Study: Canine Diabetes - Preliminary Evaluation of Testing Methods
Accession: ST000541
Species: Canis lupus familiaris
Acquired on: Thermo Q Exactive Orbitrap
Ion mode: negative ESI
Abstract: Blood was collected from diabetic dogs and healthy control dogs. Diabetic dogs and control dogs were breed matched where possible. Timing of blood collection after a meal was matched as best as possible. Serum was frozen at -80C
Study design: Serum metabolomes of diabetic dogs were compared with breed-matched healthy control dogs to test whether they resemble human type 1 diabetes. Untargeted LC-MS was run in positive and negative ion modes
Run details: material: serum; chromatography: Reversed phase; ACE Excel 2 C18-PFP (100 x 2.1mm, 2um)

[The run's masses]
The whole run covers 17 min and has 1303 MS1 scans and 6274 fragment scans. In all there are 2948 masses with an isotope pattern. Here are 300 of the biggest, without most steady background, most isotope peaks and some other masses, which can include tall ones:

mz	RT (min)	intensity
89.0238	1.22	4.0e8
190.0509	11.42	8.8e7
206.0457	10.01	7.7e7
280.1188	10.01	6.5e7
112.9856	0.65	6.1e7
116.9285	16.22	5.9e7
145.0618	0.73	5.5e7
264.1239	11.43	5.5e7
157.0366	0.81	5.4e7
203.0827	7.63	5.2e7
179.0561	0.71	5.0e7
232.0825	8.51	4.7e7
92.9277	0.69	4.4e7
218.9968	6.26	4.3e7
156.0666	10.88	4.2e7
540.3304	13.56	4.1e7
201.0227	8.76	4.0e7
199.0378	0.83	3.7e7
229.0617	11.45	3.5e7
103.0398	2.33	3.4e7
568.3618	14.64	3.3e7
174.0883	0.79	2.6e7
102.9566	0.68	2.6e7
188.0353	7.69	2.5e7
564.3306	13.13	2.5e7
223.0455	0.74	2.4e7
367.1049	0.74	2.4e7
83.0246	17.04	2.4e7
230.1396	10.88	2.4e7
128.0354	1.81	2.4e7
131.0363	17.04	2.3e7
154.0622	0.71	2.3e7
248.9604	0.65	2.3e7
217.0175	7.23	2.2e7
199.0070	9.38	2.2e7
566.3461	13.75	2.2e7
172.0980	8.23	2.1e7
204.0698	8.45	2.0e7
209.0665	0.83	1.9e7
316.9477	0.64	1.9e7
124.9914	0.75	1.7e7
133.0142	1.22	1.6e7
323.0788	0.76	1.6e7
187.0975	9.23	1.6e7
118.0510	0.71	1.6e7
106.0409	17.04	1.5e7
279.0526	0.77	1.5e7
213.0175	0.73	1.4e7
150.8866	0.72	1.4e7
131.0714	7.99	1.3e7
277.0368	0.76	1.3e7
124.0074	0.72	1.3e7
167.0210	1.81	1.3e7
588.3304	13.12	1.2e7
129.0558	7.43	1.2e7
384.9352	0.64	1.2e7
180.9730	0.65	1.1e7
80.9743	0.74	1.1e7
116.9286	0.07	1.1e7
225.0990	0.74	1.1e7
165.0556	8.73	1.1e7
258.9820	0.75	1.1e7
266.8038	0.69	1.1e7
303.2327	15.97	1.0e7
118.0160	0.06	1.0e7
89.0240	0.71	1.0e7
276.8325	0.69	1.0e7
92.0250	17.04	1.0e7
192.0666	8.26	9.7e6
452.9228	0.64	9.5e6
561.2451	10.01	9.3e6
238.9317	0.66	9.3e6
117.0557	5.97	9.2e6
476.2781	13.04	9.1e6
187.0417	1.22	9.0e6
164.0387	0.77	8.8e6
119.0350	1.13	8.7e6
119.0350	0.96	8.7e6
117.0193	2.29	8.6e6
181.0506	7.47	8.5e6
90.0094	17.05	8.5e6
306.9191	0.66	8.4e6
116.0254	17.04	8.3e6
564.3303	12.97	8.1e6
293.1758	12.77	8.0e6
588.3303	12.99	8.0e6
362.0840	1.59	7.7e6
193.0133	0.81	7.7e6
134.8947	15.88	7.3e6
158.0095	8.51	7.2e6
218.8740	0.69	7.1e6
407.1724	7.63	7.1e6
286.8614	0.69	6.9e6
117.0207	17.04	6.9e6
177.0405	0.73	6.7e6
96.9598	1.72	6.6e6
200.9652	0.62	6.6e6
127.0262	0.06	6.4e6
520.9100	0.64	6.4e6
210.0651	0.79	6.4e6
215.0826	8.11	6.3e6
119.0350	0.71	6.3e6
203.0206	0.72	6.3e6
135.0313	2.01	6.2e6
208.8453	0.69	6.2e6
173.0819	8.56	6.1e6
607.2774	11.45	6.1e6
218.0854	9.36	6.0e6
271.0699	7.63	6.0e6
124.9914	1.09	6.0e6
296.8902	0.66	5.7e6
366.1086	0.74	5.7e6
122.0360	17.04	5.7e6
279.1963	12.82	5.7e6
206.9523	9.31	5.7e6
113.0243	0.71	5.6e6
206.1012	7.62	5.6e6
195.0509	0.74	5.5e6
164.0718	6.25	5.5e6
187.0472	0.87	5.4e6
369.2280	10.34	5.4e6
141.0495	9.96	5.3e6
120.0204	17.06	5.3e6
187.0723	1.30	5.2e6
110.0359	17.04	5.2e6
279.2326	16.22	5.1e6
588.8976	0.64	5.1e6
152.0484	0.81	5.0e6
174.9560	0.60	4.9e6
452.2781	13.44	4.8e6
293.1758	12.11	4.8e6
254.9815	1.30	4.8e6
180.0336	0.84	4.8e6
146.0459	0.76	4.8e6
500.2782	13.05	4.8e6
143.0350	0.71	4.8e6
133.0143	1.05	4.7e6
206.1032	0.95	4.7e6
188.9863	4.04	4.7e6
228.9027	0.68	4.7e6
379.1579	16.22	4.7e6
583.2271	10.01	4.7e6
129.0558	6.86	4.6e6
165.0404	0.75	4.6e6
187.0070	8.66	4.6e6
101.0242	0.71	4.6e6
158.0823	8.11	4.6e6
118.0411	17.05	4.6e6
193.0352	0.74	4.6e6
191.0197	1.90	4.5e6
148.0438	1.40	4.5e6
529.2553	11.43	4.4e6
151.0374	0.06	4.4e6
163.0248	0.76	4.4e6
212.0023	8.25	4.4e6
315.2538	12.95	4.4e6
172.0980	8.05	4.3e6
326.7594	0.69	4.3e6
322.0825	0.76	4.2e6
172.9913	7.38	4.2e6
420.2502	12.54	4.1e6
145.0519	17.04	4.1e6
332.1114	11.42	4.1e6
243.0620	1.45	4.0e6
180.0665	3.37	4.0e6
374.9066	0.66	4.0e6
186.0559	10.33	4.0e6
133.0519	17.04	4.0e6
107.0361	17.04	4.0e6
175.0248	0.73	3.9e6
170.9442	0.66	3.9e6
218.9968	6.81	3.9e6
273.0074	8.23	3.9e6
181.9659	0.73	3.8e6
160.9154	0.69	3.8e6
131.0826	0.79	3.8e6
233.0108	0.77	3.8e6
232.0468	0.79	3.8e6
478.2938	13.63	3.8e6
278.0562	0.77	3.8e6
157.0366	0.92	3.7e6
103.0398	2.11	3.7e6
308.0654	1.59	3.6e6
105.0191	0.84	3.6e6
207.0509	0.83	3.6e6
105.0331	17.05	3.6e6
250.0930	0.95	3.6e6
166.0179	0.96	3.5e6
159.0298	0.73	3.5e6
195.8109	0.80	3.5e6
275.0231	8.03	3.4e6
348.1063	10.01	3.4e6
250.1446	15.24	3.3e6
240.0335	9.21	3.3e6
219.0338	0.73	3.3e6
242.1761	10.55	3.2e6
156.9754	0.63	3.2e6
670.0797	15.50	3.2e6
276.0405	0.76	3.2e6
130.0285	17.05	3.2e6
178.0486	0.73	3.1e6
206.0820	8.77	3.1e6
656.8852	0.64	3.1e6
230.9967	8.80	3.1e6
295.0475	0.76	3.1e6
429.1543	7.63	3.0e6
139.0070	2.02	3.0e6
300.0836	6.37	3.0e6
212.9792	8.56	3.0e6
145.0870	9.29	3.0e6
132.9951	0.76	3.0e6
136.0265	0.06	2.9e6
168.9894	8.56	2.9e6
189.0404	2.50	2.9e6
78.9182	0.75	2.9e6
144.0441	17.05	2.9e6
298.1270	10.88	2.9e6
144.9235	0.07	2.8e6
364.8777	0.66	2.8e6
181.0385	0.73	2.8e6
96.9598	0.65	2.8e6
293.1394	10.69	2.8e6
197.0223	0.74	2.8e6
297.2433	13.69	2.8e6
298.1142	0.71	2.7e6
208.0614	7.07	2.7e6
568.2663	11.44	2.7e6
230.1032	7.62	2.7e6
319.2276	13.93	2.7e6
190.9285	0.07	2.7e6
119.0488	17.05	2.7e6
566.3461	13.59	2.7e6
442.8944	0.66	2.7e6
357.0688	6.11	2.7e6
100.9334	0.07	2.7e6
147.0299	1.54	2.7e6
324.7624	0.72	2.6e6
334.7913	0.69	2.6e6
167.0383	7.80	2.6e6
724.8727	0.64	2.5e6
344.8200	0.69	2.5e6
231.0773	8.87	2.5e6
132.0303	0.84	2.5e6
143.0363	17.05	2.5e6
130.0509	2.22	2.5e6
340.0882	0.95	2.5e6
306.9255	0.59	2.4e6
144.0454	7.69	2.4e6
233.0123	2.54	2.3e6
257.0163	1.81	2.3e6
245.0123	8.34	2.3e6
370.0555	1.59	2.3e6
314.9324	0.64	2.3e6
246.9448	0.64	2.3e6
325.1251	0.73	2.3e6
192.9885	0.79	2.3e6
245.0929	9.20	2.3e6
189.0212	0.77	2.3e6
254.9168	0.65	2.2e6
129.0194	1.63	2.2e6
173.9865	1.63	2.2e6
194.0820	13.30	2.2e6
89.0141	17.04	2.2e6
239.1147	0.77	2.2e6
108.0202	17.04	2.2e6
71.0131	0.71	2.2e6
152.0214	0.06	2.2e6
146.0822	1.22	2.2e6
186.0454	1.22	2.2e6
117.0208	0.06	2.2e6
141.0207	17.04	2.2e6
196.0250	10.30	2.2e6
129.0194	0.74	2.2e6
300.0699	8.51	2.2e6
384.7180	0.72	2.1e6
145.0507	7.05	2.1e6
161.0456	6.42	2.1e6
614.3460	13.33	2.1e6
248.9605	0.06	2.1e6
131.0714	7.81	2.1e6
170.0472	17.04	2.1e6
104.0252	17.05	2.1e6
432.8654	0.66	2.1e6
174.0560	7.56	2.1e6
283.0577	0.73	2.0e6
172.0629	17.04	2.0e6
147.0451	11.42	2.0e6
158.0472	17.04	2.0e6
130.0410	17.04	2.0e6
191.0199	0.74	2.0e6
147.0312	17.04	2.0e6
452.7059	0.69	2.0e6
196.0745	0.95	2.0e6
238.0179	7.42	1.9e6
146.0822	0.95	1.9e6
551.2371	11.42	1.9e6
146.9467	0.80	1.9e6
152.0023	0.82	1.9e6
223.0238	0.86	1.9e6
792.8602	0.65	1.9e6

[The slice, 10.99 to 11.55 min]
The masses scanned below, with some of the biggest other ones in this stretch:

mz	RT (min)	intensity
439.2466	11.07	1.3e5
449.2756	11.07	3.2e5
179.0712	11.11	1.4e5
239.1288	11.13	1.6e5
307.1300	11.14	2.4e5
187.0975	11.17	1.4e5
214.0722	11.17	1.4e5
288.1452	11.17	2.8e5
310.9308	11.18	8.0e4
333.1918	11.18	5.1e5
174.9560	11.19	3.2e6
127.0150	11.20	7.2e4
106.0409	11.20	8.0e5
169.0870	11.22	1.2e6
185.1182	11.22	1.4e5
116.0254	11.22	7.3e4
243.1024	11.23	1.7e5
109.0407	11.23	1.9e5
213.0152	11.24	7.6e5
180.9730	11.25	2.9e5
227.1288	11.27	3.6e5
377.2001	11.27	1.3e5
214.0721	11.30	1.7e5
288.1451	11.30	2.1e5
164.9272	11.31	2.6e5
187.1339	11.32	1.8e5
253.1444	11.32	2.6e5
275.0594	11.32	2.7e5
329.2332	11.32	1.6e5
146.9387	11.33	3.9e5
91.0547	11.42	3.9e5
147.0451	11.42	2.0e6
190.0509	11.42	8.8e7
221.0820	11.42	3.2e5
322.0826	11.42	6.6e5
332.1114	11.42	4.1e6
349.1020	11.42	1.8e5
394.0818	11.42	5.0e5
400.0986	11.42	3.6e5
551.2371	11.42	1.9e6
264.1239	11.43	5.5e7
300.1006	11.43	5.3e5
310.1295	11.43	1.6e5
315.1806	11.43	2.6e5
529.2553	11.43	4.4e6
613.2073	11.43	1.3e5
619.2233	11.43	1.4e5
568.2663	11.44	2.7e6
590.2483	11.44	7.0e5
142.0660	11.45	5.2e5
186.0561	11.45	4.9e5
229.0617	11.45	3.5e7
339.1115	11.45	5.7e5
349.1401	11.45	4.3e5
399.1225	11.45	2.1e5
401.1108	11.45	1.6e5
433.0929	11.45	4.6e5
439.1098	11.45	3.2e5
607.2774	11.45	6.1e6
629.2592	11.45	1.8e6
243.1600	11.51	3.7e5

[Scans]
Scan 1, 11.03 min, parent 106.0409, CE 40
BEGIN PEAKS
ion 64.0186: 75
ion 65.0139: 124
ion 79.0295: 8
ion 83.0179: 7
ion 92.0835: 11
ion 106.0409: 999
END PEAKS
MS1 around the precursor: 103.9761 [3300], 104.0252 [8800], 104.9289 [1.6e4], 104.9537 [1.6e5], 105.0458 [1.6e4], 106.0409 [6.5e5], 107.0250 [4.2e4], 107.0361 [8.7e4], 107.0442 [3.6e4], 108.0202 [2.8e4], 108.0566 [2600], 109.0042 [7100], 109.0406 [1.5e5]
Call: Likely formula C5H5N3 ([M-H]-, ion C5H4N3-). Confidence 0.98.
Structure candidates for C5H5N3 [M-H]-, most likely first:
2-(1-aminoethylidene)propanedinitrile, CC(N)=C(C#N)C#N (0.06)
CC(CC#N)=NC#N (in silico) (0.05)
something else (0.89)
Peaks:
64.0186 C4H2N- loss of CH2N2
65.0139 C3HN2- loss of C2H3N
79.0295 C4H3N2- loss of HCN
106.0409 C5H4N3- (precursor)

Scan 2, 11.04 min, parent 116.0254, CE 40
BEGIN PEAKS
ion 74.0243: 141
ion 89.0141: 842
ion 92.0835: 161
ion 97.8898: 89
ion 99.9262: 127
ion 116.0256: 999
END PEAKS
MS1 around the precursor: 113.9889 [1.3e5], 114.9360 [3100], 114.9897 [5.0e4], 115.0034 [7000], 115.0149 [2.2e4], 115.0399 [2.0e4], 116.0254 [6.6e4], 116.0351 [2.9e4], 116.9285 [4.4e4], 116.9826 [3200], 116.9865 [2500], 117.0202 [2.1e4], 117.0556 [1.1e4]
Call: Likely formula C6H3N3 ([M-H]-, ion C6H2N3-). Confidence 0.97.
Structure candidates for C6H3N3 [M-H]-, most likely first:
prop-1-ene-1,1,3-tricarbonitrile, N#CCC=C(C#N)C#N (0.10)
1H-pyrrole-3,4-dicarbonitrile, N#Cc1c[nH]cc1C#N (0.04)
1H-pyrrole-2,3-dicarbonitrile, N#Cc1cc[nH]c1C#N (0.03)
something else (0.83)

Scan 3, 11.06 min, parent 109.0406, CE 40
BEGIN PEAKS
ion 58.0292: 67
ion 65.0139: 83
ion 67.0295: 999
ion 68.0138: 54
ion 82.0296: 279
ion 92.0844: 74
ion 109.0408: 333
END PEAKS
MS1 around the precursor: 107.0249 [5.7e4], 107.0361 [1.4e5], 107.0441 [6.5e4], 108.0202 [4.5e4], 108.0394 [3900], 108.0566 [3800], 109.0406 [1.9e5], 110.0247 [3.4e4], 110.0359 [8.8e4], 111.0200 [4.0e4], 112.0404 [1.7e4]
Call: Likely formula C5H6N2O ([M-H]-, ion C5H5N2O-). Confidence 0.99.
Structure candidates for C5H6N2O [M-H]-, most likely first:
N-[(Z)-2-cyanoethenyl]acetamide, CC(=O)NC=CC#N (0.43)
N-(1-cyanoethenyl)acetamide, C=C(C#N)NC(C)=O (0.08)
something else (0.49)
Peaks:
65.0139 C3HN2- loss of C2H4O
67.0295 C3H3N2- loss of C2H2O
68.0138 C3H2NO- loss of C2H3N
82.0296 C4H4NO- loss of HCN
109.0408 C5H5N2O- (precursor)

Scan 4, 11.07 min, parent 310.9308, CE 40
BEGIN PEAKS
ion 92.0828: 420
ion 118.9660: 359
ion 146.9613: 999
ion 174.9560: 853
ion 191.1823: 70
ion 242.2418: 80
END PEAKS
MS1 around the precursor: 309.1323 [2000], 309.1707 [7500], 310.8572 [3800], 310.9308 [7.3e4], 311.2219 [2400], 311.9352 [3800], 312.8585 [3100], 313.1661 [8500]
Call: Likely inorganic or metal-containing ion. Confidence 0.80.

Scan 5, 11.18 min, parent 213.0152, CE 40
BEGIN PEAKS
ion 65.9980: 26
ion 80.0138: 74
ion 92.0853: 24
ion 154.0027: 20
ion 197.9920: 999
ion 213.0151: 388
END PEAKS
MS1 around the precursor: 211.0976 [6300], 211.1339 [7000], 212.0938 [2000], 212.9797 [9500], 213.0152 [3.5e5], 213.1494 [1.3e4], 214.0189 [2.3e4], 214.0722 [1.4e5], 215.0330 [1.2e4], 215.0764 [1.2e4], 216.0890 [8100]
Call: Likely formula C7H6N2O6 ([M-H]-, ion C7H5N2O6-). Confidence 0.90.
Peaks:
80.0138 C4H2NO-
213.0151 C7H5N2O6- (precursor)

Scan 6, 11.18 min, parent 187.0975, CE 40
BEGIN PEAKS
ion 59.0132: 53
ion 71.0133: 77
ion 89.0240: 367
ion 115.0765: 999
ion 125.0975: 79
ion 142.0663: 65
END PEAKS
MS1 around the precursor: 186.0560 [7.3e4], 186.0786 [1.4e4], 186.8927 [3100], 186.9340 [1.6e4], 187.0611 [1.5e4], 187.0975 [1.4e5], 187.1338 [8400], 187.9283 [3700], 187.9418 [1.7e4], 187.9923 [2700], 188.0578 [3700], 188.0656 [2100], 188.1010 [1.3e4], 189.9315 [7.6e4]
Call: Likely formula C9H16O4 ([M-H]-, ion C9H15O4-). Confidence 0.91.
Peaks:
59.0132 C2H3O2-
71.0133 C3H3O2-
89.0240 C3H5O3- loss of C6H10O
115.0765 C6H11O2- loss of C3H4O2
125.0975 C8H13O- loss of CH2O3

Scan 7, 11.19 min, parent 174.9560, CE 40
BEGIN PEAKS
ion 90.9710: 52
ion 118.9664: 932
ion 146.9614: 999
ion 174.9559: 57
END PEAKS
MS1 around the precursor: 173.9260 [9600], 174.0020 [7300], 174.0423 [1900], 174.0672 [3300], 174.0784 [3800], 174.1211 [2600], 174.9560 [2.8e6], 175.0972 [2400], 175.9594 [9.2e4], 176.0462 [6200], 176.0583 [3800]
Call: Reads as calcium adduct ion (CaC3H3O6-). Confidence 0.89.

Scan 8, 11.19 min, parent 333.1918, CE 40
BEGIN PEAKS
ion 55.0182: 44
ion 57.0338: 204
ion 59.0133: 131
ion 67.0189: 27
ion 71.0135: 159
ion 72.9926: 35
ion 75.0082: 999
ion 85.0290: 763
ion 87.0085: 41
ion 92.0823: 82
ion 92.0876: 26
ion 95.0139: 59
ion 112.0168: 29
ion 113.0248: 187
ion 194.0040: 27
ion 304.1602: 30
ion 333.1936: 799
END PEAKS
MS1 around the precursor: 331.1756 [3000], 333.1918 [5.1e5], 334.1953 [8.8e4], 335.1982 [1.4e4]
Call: Likely formula C16H30O7 ([M-H]-, ion C16H29O7-). Confidence 0.96.
Peaks:
55.0182 C3H3O-
57.0338 C3H5O-
59.0133 C2H3O2-
71.0135 C3H3O2-
75.0082 C2H3O3-
85.0290 C4H5O2-
87.0085 C3H3O3-
95.0139 C5H3O2-
113.0248 C5H5O3-
333.1936 C16H29O7- (precursor)

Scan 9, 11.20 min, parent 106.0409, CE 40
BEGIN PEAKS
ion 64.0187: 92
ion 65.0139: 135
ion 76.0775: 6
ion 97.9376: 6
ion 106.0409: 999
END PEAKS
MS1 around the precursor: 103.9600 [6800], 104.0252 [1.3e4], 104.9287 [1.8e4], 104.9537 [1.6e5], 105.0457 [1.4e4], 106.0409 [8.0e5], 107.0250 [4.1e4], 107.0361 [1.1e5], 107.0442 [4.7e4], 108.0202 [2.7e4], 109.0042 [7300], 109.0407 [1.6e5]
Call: Likely formula C5H5N3 ([M-H]-, ion C5H4N3-). Confidence 0.94.
Peaks:
64.0187 C4H2N- loss of CH2N2
65.0139 C3HN2- loss of C2H3N
106.0409 C5H4N3- (precursor)

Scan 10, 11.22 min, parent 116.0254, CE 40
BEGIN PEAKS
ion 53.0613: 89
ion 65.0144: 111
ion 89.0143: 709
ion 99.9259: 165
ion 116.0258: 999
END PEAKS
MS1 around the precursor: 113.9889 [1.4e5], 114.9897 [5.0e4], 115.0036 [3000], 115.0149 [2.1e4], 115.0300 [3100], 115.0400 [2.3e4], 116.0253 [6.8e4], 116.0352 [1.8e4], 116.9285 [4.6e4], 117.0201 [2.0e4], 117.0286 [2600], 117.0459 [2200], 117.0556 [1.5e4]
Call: Likely formula C6H3N3 ([M-H]-, ion C6H2N3-). Confidence 0.99.
Structure candidates for C6H3N3 [M-H]-, most likely first:
prop-2-ene-1,1,3-tricarbonitrile, N#CC=CC(C#N)C#N (0.37)
1H-pyrrole-3,4-dicarbonitrile, N#Cc1c[nH]cc1C#N (0.05)
something else (0.58)

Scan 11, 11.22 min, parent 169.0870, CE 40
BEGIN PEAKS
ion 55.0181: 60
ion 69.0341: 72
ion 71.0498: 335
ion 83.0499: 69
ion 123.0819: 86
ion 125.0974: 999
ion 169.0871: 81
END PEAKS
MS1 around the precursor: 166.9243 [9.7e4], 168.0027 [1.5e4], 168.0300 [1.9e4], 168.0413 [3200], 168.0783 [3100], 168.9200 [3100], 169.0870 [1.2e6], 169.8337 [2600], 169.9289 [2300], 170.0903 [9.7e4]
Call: Composition C9H13O3-; not identified further. This ion alone may not settle the call. Confidence 0.97.
Peaks:
55.0181 C3H3O-
69.0341 C4H5O-
71.0498 C4H7O- loss of C5H6O2
83.0499 C5H7O- loss of C4H6O2
123.0819 C8H11O- loss of CH2O2
125.0974 C8H13O- loss of CO2
169.0871 C9H13O3- (precursor)

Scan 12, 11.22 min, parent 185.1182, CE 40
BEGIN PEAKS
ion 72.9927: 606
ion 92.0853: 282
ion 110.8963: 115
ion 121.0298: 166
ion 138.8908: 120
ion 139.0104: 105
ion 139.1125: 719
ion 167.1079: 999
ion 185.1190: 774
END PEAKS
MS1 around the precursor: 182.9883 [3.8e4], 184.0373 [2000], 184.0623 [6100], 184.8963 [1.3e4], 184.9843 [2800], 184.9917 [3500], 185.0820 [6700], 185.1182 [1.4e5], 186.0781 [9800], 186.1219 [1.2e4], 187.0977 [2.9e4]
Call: Composition C10H17O3-; not identified further. Confidence 1.00.
Peaks:
72.9927 C2HO3-
139.1125 C9H15O- loss of CH2O2
167.1079 C10H15O2- loss of H2O
185.1190 C10H17O3- (precursor)

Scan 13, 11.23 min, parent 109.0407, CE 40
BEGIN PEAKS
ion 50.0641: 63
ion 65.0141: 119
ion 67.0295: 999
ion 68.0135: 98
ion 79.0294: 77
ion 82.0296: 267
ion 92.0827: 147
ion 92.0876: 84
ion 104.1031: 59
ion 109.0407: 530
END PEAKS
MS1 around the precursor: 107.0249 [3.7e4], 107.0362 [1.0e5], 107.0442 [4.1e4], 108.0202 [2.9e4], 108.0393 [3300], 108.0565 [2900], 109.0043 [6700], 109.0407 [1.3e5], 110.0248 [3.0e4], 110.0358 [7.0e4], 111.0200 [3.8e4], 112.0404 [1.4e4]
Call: Likely formula C5H6N2O ([M-H]-, ion C5H5N2O-). Confidence 0.97.
Structure candidates for C5H6N2O [M-H]-, most likely first:
N-[(Z)-2-cyanoethenyl]acetamide, CC(=O)NC=CC#N (0.43)
N-(1-cyanoethenyl)acetamide, C=C(C#N)NC(C)=O (0.08)
something else (0.49)
Peaks:
65.0141 C3HN2- loss of C2H4O
67.0295 C3H3N2- loss of C2H2O
68.0135 C3H2NO- loss of C2H3N
79.0294 C4H3N2- loss of CH2O
82.0296 C4H4NO- loss of HCN
109.0407 C5H5N2O- (precursor)

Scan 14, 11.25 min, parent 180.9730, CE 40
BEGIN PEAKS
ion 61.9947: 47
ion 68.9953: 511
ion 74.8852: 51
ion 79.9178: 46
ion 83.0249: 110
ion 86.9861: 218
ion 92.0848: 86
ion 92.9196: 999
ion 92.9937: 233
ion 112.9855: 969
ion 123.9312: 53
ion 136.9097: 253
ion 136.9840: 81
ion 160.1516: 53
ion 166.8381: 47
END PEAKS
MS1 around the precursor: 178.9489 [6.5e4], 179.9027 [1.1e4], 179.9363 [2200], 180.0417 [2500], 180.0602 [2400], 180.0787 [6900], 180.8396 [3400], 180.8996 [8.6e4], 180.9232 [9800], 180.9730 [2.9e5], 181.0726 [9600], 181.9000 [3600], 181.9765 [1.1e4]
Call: Composition C3HF3NaO4-; not identified further. Confidence 0.92. Class: Carboxylic acids and derivatives. This ion alone may not settle the call.
Peaks:
68.9953 CF3-
86.9861 CHFNaO2- loss of C2F2O2
112.9855 C2F3O2- loss of CHNaO2
136.9840 C2HF3NaO2- loss of CO2

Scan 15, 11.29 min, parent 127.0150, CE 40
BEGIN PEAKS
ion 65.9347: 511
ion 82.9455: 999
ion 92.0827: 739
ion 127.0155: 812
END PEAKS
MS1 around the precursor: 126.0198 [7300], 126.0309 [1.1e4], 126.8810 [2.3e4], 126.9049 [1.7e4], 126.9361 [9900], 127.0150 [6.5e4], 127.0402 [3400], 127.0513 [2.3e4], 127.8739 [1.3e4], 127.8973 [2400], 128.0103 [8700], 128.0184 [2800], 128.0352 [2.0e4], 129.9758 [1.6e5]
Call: Ion formula probably C4H3N2O3-. The spectrum may be mixed.

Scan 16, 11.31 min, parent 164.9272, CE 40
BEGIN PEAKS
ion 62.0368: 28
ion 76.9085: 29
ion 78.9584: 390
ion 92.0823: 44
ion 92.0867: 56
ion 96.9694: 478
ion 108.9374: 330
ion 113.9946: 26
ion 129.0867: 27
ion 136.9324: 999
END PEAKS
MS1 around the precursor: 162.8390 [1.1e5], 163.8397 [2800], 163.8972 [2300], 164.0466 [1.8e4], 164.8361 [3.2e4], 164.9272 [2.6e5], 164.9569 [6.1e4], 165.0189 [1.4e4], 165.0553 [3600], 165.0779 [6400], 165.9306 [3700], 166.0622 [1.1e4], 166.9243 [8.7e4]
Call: Likely inorganic or metal-containing ion. Confidence 0.80.

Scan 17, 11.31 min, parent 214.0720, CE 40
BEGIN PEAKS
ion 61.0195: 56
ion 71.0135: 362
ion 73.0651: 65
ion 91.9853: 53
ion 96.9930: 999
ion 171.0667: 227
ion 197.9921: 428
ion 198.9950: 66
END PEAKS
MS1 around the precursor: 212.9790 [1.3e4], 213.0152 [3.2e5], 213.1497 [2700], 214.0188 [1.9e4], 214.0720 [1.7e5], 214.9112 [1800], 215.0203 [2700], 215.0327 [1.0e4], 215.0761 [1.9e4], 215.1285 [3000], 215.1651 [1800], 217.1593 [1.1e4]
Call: Likely formula C9H13NO5 ([M-H]-, ion C9H12NO5-). Confidence 0.97.
Structure candidates for C9H13NO5 [M-H]-, most likely first:
tert-butyl 2-[(4S)-2,5-dioxo-1,3-oxazolidin-4-yl]acetate, CC(C)(C)OC(=O)CC1NC(=O)OC1=O (0.48)
CCCCOC(=O)CC1NC(=O)OC1=O (in silico) (0.06)
CC(C)(C)OC(=O)CC(N=C=O)C(=O)O (0.05)
something else (0.41)
Peaks:
71.0135 C3H3O2-
73.0651 C4H9O-
96.9930 C4HO3-
171.0667 C8H11O4- loss of HNCO

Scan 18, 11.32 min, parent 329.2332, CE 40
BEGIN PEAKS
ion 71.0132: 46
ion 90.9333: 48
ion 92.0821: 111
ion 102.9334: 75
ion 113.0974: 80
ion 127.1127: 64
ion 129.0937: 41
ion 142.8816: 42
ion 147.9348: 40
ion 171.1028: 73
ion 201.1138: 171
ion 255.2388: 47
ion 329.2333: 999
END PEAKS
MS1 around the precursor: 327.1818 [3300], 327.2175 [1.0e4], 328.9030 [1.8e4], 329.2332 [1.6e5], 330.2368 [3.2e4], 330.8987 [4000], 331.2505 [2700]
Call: A weak lead: FA 18:1;O3, C18H34O5, [M-H]-. Confidence 0.51.
Peaks:
71.0132 C3H3O2-
113.0974 C7H13O-
127.1127 C8H15O-
171.1028 C9H15O3-
201.1138 C10H17O4-
329.2333 C18H33O5- (precursor)

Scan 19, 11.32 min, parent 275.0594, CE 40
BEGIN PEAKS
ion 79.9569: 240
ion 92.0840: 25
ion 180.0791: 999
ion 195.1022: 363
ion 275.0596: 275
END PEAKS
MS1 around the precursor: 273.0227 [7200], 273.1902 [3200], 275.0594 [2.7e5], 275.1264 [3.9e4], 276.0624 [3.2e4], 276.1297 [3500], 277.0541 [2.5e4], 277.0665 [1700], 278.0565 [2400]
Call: Likely formula C11H16O6S ([M-H]-, ion C11H15O6S-). Confidence 1.00.
Peaks:
180.0791 C10H12O3-•
195.1022 C11H15O3- loss of SO3
275.0596 C11H15O6S- (precursor)

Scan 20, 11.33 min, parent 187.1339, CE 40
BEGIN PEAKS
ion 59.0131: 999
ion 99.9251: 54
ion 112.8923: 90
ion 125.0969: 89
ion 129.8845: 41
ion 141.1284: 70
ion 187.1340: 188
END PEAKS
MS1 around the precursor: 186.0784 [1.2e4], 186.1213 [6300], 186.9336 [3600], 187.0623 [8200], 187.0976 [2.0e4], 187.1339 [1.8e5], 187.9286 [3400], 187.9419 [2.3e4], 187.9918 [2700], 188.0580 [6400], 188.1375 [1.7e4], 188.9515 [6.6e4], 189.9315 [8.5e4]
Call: Composition C10H19O3-; not identified further. Confidence 1.00.
Peaks:
59.0131 C2H3O2-
125.0969 C8H13O- loss of C2H6O2
141.1284 C9H17O- loss of CH2O2
187.1340 C10H19O3- (precursor)

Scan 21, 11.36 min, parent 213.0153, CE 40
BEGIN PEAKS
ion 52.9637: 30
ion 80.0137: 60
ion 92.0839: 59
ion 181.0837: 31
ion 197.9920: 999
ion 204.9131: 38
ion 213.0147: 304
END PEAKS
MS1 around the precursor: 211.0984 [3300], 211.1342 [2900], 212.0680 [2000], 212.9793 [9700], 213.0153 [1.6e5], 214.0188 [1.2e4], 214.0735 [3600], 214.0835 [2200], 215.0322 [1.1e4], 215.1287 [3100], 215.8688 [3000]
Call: Likely formula C7H6N2O6 ([M-H]-, ion C7H5N2O6-). Confidence 0.90.
Peaks:
80.0137 C4H2NO-
213.0147 C7H5N2O6- (precursor)

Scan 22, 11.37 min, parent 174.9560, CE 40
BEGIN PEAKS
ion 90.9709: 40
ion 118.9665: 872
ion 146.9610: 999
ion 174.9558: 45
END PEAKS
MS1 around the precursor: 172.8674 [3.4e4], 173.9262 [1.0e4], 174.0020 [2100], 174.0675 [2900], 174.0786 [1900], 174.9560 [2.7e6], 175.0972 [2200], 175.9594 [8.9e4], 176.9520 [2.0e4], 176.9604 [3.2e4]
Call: Reads as calcium adduct ion (CaC3H3O6-). Confidence 0.89.

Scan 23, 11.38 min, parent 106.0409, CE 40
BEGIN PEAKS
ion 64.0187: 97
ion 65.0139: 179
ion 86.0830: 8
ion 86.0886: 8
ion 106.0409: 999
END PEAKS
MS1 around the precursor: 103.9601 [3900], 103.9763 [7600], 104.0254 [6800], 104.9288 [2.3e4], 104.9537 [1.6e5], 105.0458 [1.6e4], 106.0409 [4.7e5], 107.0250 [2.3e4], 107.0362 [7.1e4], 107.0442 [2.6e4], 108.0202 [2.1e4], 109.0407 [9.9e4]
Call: Likely formula C5H5N3 ([M-H]-, ion C5H4N3-). Confidence 0.95.
Peaks:
64.0187 C4H2N- loss of CH2N2
65.0139 C3HN2- loss of C2H3N
106.0409 C5H4N3- (precursor)

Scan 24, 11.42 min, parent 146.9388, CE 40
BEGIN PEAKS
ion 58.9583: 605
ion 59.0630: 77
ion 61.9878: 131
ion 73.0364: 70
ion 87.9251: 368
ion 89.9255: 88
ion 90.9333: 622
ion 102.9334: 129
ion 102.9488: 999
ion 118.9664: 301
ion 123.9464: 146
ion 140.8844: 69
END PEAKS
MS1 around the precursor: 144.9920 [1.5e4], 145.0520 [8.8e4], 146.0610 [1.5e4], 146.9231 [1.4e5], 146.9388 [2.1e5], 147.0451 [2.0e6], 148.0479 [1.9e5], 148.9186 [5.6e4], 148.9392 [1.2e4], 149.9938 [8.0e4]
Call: Likely inorganic or metal-containing ion. Confidence 0.80. The spectrum may be mixed.

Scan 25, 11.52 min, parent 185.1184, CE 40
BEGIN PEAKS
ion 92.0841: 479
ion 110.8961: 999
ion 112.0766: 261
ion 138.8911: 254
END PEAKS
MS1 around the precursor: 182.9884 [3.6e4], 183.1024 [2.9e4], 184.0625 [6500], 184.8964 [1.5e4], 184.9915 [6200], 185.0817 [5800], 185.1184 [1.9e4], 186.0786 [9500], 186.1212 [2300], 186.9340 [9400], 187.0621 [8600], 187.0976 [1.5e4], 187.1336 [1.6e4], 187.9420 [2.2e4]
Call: Ion formula probably C10H17O3-. Much of the strong signal is not assigned to this ion. The spectrum may be mixed.

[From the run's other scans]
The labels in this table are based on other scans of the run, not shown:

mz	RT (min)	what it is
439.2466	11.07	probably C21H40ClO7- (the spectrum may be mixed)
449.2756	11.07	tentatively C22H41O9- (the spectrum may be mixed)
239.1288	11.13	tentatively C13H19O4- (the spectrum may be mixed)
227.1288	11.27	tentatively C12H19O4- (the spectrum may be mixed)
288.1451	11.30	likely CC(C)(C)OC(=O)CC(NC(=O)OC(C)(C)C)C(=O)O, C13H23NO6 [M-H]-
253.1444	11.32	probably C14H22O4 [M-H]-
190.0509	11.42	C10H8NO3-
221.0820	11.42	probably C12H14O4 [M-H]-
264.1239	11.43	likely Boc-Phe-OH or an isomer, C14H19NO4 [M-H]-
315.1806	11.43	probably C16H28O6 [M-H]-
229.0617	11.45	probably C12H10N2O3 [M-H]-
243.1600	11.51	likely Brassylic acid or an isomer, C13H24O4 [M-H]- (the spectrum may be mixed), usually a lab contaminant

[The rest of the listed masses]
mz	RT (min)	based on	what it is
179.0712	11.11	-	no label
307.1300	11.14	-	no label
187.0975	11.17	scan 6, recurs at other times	probably C9H16O4 [M-H]- (perhaps background, or a peak's tail)
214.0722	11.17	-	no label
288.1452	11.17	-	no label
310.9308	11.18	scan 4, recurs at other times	probably an inorganic or metal-containing ion (perhaps background, or a peak's tail)
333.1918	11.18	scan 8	probably C16H30O7 [M-H]-
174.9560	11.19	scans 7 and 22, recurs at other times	probably a calcium adduct ion (perhaps background, or a peak's tail)
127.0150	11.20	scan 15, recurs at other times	tentatively C4H3N2O3- (the spectrum may be mixed) (perhaps background, or a peak's tail)
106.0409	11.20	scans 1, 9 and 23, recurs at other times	probably C5H5N3 [M-H]- (perhaps background, or a peak's tail)
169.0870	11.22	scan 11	probably C9H13O3-
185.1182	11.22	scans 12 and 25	C10H17O3-
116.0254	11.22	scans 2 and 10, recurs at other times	probably C6H3N3 [M-H]- (perhaps background, or a peak's tail)
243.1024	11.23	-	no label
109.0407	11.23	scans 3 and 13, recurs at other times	probably C5H6N2O [M-H]- (perhaps background, or a peak's tail)
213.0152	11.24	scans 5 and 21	probably C7H6N2O6 [M-H]-
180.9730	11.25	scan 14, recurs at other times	probably C3HF3NaO4- (perhaps background, or a peak's tail)
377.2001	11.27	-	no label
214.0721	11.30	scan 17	probably C9H13NO5 [M-H]-
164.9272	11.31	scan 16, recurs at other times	probably an inorganic or metal-containing ion (perhaps background, or a peak's tail)
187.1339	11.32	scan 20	C10H19O3-
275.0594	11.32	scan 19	probably C11H16O6S [M-H]-
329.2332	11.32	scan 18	tentatively FA 18:1;O3, C18H34O5 [M-H]-
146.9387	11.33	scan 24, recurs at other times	probably an inorganic or metal-containing ion (perhaps background, or a peak's tail)
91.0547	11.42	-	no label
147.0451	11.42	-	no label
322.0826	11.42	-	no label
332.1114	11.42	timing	probably [M-H+HCOONa]- of the molecule that gives 264.1239 (likely Boc-Phe-OH or an isomer)
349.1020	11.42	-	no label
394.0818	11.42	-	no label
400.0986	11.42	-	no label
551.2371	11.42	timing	probably [2M+Na-2H]- of the molecule that gives 264.1239 (likely Boc-Phe-OH or an isomer)
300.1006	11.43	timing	probably [M+Cl]- of the molecule that gives 264.1239 (likely Boc-Phe-OH or an isomer)
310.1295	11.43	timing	probably [M+HCOO]- of the molecule that gives 264.1239 (likely Boc-Phe-OH or an isomer)
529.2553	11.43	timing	probably [2M-H]- of the molecule that gives 264.1239 (likely Boc-Phe-OH or an isomer)
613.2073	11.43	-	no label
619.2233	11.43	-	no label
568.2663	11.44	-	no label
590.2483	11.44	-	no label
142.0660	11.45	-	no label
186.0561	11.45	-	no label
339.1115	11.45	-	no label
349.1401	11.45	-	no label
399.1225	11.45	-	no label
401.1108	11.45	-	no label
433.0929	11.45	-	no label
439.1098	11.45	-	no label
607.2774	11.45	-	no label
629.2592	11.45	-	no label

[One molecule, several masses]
- At 11.43 min, 6 masses probably come from one molecule, likely Boc-Phe-OH or an isomer (C14H19NO4): 264.1239 [M-H]-, 310.1295 [M+HCOO]-, 300.1006 [M+Cl]-, 332.1114 [M-H+HCOONa]-, 529.2553 [2M-H]- and 551.2371 [2M+Na-2H]-.